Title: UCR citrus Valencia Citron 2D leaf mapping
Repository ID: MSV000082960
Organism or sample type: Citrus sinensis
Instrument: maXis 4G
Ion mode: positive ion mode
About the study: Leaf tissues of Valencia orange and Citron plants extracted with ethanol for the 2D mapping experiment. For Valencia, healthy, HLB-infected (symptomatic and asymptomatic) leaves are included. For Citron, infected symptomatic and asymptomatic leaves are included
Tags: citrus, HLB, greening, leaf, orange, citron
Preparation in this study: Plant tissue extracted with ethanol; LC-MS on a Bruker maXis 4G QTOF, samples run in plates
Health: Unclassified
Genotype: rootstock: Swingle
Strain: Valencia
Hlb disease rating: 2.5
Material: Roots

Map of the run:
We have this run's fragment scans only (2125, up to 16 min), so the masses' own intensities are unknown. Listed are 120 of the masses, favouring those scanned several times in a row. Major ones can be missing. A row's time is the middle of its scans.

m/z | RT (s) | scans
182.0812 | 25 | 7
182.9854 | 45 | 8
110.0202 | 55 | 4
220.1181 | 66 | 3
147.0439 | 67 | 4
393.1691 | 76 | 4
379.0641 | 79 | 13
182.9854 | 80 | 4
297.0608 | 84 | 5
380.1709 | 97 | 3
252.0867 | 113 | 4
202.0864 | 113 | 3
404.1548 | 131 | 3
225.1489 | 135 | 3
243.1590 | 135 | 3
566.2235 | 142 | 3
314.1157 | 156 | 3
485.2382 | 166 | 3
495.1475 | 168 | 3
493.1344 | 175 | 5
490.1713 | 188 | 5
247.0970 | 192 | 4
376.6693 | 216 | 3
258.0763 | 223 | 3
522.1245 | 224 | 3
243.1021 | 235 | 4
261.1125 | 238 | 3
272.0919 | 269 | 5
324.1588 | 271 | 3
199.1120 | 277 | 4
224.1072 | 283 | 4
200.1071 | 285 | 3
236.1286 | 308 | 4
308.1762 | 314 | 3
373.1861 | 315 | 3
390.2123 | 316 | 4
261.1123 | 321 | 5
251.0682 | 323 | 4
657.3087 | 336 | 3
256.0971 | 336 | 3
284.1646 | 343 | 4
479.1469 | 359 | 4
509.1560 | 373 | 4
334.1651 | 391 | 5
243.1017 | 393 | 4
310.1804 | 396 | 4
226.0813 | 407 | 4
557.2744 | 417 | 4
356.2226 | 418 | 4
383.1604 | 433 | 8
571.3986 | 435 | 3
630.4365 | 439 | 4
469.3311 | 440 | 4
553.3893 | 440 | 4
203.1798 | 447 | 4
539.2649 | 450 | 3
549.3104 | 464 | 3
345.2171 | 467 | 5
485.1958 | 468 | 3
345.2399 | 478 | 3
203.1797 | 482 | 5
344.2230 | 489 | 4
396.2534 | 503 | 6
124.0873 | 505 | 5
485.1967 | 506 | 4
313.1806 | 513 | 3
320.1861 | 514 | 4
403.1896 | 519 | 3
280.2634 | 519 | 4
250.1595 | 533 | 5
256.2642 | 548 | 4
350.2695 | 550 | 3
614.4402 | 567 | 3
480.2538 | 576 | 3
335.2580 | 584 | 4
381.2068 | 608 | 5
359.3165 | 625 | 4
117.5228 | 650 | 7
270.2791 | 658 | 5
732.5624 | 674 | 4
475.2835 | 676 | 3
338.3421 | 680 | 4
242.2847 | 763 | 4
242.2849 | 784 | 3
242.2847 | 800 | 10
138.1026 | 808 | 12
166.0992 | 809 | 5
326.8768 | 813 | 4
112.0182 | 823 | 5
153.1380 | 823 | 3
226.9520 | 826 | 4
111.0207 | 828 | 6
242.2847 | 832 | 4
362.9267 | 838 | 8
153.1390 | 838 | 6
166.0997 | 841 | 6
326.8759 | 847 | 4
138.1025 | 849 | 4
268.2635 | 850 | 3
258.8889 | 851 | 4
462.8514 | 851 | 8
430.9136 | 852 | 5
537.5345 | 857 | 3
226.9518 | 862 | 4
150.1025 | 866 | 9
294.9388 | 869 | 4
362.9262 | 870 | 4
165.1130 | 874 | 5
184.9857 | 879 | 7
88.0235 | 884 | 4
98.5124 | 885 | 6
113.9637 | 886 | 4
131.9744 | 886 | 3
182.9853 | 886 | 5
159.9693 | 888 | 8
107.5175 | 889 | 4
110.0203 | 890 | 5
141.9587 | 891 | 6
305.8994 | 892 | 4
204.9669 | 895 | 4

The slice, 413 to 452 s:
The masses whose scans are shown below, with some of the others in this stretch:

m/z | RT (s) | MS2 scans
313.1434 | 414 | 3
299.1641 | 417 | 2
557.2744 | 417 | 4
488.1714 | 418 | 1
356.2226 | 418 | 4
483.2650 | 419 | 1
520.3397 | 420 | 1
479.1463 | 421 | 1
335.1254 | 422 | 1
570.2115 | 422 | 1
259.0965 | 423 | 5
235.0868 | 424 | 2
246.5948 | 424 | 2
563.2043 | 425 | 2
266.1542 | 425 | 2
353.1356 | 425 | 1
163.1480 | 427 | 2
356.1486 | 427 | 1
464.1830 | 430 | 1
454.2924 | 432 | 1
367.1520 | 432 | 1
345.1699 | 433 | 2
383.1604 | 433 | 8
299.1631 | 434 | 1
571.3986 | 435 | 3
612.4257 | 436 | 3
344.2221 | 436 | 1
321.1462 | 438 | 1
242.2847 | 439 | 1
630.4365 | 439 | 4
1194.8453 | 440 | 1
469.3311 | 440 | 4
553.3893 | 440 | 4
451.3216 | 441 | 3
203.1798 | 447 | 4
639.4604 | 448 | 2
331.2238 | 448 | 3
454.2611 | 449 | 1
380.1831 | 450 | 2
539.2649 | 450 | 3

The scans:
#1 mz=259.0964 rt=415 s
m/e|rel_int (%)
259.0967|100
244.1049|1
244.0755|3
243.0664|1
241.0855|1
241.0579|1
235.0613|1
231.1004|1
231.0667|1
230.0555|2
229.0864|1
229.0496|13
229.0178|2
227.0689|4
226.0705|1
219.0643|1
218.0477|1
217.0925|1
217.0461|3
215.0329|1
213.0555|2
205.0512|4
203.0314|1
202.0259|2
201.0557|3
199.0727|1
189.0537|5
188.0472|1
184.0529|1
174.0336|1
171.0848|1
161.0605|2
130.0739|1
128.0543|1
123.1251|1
Composition C15H15O4+; not identified further.
Peak assignments: 161.0605: C10H9O2+; 189.0537: C11H9O3+; 201.0557: C12H9O3+; 205.0512: C11H9O4+; 213.0555: C13H9O3+; 215.0329: C12H7O4+; 219.0643: C12H11O4+; 227.0689: C14H11O3+; 229.0496: C13H9O4+; 229.0864: C14H13O3+; 231.0667: C13H11O4+; 231.1004: C14H15O3+; 241.0855: C15H13O3+; 243.0664: C14H11O4+; 259.0967: C15H15O4+ precursor

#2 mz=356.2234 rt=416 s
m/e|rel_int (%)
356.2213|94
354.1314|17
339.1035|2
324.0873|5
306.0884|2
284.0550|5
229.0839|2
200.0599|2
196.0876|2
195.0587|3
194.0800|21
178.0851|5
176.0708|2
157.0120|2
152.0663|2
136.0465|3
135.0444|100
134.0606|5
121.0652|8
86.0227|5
Composition C22H30NO3+; not identified further.
Peak assignments: 86.0227: C3H4NO2+; 121.0652: C8H9O+; 134.0606: C8H8NO+; 135.0444: C8H7O2+; 178.0851: C10H12NO2+; 194.0800: C10H12NO3+; 356.2213: C22H30NO3+ precursor

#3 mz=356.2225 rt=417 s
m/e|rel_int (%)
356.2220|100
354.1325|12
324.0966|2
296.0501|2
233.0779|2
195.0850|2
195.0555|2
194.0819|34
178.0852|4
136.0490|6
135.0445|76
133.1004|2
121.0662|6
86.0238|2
Composition C22H30NO3+; not identified further.
Peak assignments: 121.0662: C8H9O+; 135.0445: C8H7O2+; 178.0852: C10H12NO2+; 194.0819: C10H12NO3+; 356.2220: C22H30NO3+ precursor

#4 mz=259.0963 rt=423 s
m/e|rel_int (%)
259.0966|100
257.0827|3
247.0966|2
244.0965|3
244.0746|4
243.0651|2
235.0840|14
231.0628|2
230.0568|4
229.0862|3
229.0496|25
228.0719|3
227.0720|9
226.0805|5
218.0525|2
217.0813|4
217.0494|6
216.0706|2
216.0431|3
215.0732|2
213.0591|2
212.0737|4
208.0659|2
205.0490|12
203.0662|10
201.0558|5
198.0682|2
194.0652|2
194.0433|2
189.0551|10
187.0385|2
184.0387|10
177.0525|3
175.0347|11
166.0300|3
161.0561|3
C15H15O4+; most likely C15H14O4 as [M+H]+. No structure assigned.
Peak assignments: 187.0385: C11H7O3+; 189.0551: C11H9O3+; 201.0558: C12H9O3+; 205.0490: C11H9O4+; 217.0494: C12H9O4+; 227.0720: C14H11O3+; 229.0496: C13H9O4+; 229.0862: C14H13O3+; 243.0651: C14H11O4+; 259.0966: C15H15O4+ precursor
Candidates for C15H14O4 [M+H]+, with the chance of each: Xanthoxyletin, COc1c2c(cc3oc(=O)ccc13)OC(C)(C)C=C2: 0.06; Alloxanthoxyletin, COc1cc2oc(=O)ccc2c2c1C=CC(C)(C)O2: 0.05; 5-Methoxyseselin, COc1cc2c(c3oc(=O)ccc13)C=CC(C)(C)O2: 0.03; something else: 0.86

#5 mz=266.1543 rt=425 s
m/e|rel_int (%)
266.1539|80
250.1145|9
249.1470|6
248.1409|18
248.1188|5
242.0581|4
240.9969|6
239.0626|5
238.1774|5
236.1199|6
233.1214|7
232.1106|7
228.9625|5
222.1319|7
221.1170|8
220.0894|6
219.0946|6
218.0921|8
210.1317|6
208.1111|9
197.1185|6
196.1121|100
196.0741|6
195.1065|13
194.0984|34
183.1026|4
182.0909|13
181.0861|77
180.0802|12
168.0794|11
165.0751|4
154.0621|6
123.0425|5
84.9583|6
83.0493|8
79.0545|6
Composition C18H20NO+; not identified further.
Peak assignments: 79.0545: C6H7+; 83.0493: C5H7O+; 180.0802: C13H10N+; 194.0984: C14H12N+; 196.1121: C14H14N+; 208.1111: C15H14N+; 232.1106: C17H14N+; 266.1539: C18H20NO+ precursor

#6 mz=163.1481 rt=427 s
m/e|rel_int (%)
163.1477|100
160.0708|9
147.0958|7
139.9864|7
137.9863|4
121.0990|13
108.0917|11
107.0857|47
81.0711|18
Composition C12H19+; not identified further.
Peak assignments: 81.0711: C6H9+; 107.0857: C8H11+; 163.1477: C12H19+ precursor

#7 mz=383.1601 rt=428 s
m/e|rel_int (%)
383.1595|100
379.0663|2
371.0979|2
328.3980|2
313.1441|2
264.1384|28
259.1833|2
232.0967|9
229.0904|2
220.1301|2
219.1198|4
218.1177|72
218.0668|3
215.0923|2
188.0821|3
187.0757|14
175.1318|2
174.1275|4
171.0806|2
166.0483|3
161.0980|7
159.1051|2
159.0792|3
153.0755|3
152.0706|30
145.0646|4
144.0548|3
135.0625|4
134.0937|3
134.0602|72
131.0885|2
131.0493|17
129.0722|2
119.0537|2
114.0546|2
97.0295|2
C21H23N2O5+; most likely C21H22N2O5 as [M+H]+. No structure assigned.
Peak assignments: 131.0493: C9H7O+; 134.0602: C8H8NO+; 145.0646: C10H9O+; 152.0706: C8H10NO2+; 159.0792: C11H11O+; 174.1275: C12H16N+; 187.0757: C12H11O2+; 218.1177: C13H16NO2+; 232.0967: C13H14NO3+; 264.1384: C18H18NO+; 383.1595: C21H23N2O5+ precursor

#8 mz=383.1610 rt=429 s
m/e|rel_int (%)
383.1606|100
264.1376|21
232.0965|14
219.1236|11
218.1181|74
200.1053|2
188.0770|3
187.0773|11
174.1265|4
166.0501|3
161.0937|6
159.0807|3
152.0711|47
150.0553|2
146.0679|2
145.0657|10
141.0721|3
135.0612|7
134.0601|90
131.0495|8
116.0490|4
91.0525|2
C21H23N2O5+; most likely C21H22N2O5 as [M+H]+. No structure assigned.
Peak assignments: 116.0490: C8H6N+; 131.0495: C9H7O+; 134.0601: C8H8NO+; 145.0657: C10H9O+; 152.0711: C8H10NO2+; 161.0937: C6H13N2O3+; 187.0773: C12H11O2+; 218.1181: C13H16NO2+; 232.0965: C13H14NO3+; 264.1376: C18H18NO+; 383.1606: C21H23N2O5+ precursor

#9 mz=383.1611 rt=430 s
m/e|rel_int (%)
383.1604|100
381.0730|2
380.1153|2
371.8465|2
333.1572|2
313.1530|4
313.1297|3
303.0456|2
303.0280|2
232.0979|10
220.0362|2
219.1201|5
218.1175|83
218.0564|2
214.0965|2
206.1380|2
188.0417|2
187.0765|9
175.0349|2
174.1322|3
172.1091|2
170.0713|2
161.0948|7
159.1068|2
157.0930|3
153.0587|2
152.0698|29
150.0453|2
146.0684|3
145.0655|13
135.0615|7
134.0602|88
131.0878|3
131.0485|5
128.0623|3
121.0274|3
C21H23N2O5+; most likely C21H22N2O5 as [M+H]+. No structure assigned.
Peak assignments: 131.0485: C9H7O+; 134.0602: C8H8NO+; 145.0655: C10H9O+; 152.0698: C8H10NO2+; 187.0765: C12H11O2+; 218.1175: C13H16NO2+; 232.0979: C13H14NO3+; 313.1530: C18H21N2O3+; 383.1604: C21H23N2O5+ precursor

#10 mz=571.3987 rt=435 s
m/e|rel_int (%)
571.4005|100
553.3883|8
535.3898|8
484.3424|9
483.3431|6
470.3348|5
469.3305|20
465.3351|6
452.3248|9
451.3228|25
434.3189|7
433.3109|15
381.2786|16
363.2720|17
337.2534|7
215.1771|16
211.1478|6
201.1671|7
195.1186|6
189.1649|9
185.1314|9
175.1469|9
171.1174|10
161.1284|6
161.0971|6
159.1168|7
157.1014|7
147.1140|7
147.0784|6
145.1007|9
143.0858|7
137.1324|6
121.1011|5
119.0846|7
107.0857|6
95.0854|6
Composition C35H55O6+; not identified further.
Peak assignments: 95.0854: C7H11+; 107.0857: C8H11+; 119.0846: C9H11+; 121.1011: C9H13+; 137.1324: C10H17+; 143.0858: C11H11+; 145.1007: C11H13+; 157.1014: C12H13+; 159.1168: C12H15+; 161.0971: C11H13O+; 171.1174: C13H15+; 175.1469: C13H19+; 185.1314: C14H17+; 189.1649: C14H21+; 195.1186: C15H15+; 211.1478: C16H19+; 337.2534: C24H33O+; 381.2786: C26H37O2+; 451.3228: C30H43O3+; 465.3351: C31H45O3+; 469.3305: C30H45O4+; 483.3431: C31H47O4+; 553.3883: C35H53O5+; 571.4005: C35H55O6+ precursor

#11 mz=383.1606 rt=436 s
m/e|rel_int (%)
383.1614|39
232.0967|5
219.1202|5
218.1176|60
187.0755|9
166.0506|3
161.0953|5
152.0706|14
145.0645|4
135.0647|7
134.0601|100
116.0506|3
C21H23N2O5+; most likely C21H22N2O5 as [M+H]+. No structure assigned.
Peak assignments: 134.0601: C8H8NO+; 145.0645: C10H9O+; 152.0706: C8H10NO2+; 161.0953: C11H13O+; 187.0755: C12H11O2+; 218.1176: C13H16NO2+; 232.0967: C13H14NO3+; 383.1614: C21H23N2O5+ precursor

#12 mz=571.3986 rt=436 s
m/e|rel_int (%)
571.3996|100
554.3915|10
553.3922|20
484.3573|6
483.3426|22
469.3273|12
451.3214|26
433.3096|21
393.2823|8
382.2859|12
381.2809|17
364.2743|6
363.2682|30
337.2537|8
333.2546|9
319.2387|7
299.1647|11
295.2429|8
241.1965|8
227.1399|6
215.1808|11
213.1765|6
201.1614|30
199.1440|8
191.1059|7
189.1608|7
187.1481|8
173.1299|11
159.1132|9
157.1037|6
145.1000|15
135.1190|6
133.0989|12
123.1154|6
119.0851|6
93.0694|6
Composition C35H55O6+; not identified further.
Peak assignments: 93.0694: C7H9+; 119.0851: C9H11+; 145.1000: C11H13+; 187.1481: C14H19+; 191.1059: C12H15O2+; 215.1808: C16H23+; 241.1965: C18H25+; 295.2429: C22H31+; 299.1647: C19H23O3+; 337.2537: C24H33O+; 363.2682: C26H35O+; 381.2809: C26H37O2+; 393.2823: C27H37O2+; 451.3214: C30H43O3+; 553.3922: C35H53O5+; 571.3996: C35H55O6+ precursor

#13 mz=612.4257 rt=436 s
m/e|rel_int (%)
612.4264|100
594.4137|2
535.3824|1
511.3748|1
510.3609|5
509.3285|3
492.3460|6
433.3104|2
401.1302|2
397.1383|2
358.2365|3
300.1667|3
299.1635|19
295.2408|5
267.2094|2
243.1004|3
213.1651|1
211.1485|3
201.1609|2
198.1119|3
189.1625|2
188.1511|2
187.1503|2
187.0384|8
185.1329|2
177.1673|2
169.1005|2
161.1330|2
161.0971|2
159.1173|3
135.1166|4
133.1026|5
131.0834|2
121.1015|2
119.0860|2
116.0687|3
Ion formula probably C37H58NO6+.
Peak assignments: 119.0860: C9H11+; 121.1015: C9H13+; 133.1026: C10H13+; 135.1166: C10H15+; 159.1173: C12H15+; 161.0971: C11H13O+; 161.1330: C12H17+; 169.1005: C13H13+; 185.1329: C14H17+; 187.0384: C11H7O3+; 189.1625: C14H21+; 198.1119: C10H16NO3+; 211.1485: C16H19+; 213.1651: C16H21+; 243.1004: C15H15O3+; 267.2094: C20H27+; 295.2408: C22H31+; 299.1635: C19H23O3+; 358.2365: C22H32NO3+; 433.3104: C30H41O2+; 492.3460: C32H46NO3+; 509.3285: C32H45O5+; 510.3609: C32H48NO4+; 511.3748: C33H51O4+; 535.3824: C35H51O4+; 594.4137: C37H56NO5+; 612.4264: C37H58NO6+ precursor

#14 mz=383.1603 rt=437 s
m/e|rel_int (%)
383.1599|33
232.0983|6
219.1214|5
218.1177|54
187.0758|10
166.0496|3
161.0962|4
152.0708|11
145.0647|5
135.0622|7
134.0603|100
C21H23N2O5+; most likely C21H22N2O5 as [M+H]+. No structure assigned.
Peak assignments: 134.0603: C8H8NO+; 145.0647: C10H9O+; 152.0708: C8H10NO2+; 161.0962: C11H13O+; 187.0758: C12H11O2+; 218.1177: C13H16NO2+; 232.0983: C13H14NO3+; 383.1599: C21H23N2O5+ precursor

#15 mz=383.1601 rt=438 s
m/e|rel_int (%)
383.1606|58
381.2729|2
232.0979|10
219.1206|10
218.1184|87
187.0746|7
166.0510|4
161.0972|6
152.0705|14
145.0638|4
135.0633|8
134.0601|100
C21H23N2O5+; most likely C21H22N2O5 as [M+H]+. No structure assigned.
Peak assignments: 134.0601: C8H8NO+; 145.0638: C10H9O+; 152.0705: C8H10NO2+; 161.0972: C11H13O+; 166.0510: C8H8NO3+; 187.0746: C12H11O2+; 218.1184: C13H16NO2+; 232.0979: C13H14NO3+; 383.1606: C21H23N2O5+ precursor

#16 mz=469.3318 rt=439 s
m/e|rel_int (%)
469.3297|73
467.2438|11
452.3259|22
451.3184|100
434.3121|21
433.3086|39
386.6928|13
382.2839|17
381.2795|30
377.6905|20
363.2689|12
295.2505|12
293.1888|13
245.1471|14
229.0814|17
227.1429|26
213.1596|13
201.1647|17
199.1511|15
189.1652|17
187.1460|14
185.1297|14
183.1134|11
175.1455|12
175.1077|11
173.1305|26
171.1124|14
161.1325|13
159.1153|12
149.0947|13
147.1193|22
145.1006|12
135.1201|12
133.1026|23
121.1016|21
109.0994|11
Composition C30H45O4+; not identified further.
Peak assignments: 121.1016: C9H13+; 133.1026: C10H13+; 145.1006: C11H13+; 161.1325: C12H17+; 189.1652: C14H21+; 201.1647: C15H21+; 227.1429: C16H19O+; 293.1888: C21H25O+; 363.2689: C26H35O+; 381.2795: C26H37O2+; 433.3086: C30H41O2+; 451.3184: C30H43O3+; 469.3297: C30H45O4+ precursor
Candidates for C30H46O5 [M+H-H2O]+, with the chance of each: 11-Anhydro-16-oxoalisol A, CC(CC(O)C(O)C(C)(C)O)C1=C2C=CC3C4(C)CCC(=O)C(C)(C)C4CCC3(C)C2(C)CC1=O: 0.43; something else: 0.57

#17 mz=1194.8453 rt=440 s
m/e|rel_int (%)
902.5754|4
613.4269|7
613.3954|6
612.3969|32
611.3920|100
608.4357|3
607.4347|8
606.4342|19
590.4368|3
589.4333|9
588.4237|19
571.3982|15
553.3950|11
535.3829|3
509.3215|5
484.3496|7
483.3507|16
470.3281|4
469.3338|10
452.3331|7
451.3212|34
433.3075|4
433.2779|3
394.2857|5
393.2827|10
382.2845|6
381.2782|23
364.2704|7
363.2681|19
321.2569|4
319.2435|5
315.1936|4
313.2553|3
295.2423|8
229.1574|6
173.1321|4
Ion formula probably C70H116NO14+. Another ion of the same compound would help confirm this. Some main peaks are unassigned, so the spectrum may be mixed.

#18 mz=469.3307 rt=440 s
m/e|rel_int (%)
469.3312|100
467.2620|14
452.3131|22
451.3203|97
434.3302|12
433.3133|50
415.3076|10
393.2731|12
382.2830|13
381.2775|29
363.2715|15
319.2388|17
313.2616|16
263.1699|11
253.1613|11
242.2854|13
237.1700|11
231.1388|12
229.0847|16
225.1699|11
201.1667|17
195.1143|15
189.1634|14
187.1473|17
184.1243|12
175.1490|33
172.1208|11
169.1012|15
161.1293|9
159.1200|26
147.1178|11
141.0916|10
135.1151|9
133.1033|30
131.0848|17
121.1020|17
Composition C30H45O4+; not identified further.
Peak assignments: 121.1020: C9H13+; 131.0848: C10H11+; 141.0916: C8H13O2+; 147.1178: C11H15+; 169.1012: C13H13+; 175.1490: C13H19+; 187.1473: C14H19+; 189.1634: C14H21+; 229.0847: C14H13O3+; 231.1388: C15H19O2+; 253.1613: C18H21O+; 363.2715: C26H35O+; 381.2775: C26H37O2+; 433.3133: C30H41O2+; 451.3203: C30H43O3+; 469.3312: C30H45O4+ precursor

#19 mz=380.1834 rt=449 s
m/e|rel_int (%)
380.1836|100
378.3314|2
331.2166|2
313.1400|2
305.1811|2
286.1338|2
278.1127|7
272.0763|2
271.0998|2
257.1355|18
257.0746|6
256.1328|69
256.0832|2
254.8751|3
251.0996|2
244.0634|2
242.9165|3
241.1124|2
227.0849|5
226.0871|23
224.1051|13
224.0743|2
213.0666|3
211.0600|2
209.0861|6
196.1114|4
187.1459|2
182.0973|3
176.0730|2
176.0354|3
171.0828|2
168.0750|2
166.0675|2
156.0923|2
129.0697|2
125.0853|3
C21H27NNaO4+; most likely C21H27NO4 as [M+Na]+. No structure assigned.
Peak assignments: 224.1051: C13H15NNaO+; 226.0871: C14H12NO2+; 227.0849: C18H11+; 380.1836: C21H27NNaO4+ precursor

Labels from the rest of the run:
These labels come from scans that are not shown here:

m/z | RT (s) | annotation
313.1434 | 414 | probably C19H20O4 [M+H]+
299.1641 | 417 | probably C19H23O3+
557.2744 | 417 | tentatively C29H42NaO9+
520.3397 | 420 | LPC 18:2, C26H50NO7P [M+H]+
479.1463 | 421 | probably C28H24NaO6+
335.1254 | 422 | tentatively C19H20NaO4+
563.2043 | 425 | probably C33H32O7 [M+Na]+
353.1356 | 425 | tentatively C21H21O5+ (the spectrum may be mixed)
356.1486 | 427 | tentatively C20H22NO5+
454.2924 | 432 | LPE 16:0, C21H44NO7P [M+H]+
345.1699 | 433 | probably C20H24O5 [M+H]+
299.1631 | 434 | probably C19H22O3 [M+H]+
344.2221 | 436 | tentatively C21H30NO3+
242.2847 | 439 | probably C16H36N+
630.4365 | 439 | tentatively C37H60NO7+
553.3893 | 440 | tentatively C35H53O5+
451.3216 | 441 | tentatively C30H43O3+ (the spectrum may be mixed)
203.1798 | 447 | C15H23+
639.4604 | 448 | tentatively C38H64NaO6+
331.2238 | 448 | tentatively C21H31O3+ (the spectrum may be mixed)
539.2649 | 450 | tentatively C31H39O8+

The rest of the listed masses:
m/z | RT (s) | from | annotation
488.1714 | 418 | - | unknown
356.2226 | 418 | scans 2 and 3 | C22H30NO3+
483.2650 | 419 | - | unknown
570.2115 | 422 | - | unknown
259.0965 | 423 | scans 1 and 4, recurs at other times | probably C15H14O4 [M+H]+ (perhaps background, or a peak's tail)
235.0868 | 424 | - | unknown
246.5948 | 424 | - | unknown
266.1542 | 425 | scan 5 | C18H20NO+
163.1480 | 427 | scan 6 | C12H19+
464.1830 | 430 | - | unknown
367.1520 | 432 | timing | probably [M+Na]+ of the molecule that gives 345.1699 (C20H24O5)
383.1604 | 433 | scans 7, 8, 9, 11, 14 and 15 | probably C21H22N2O5 [M+H]+
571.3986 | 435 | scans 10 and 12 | C35H55O6+
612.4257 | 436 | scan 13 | tentatively C37H58NO6+
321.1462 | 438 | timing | probably [M+Na]+ of the molecule that gives 299.1631 (C19H22O3)
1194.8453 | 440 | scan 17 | tentatively C70H116NO14+ (the spectrum may be mixed)
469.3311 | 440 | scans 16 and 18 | C30H45O4+
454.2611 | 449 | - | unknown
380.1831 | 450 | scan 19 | probably C21H27NO4 [M+Na]+

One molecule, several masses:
- At 433 s, 2 masses probably come from one molecule, C20H24O5: 345.1699 [M+H]+ and 367.1520 [M+Na]+.
- At 434 s, 2 masses probably come from one molecule, C19H22O3: 299.1631 [M+H]+ and 321.1462 [M+Na]+.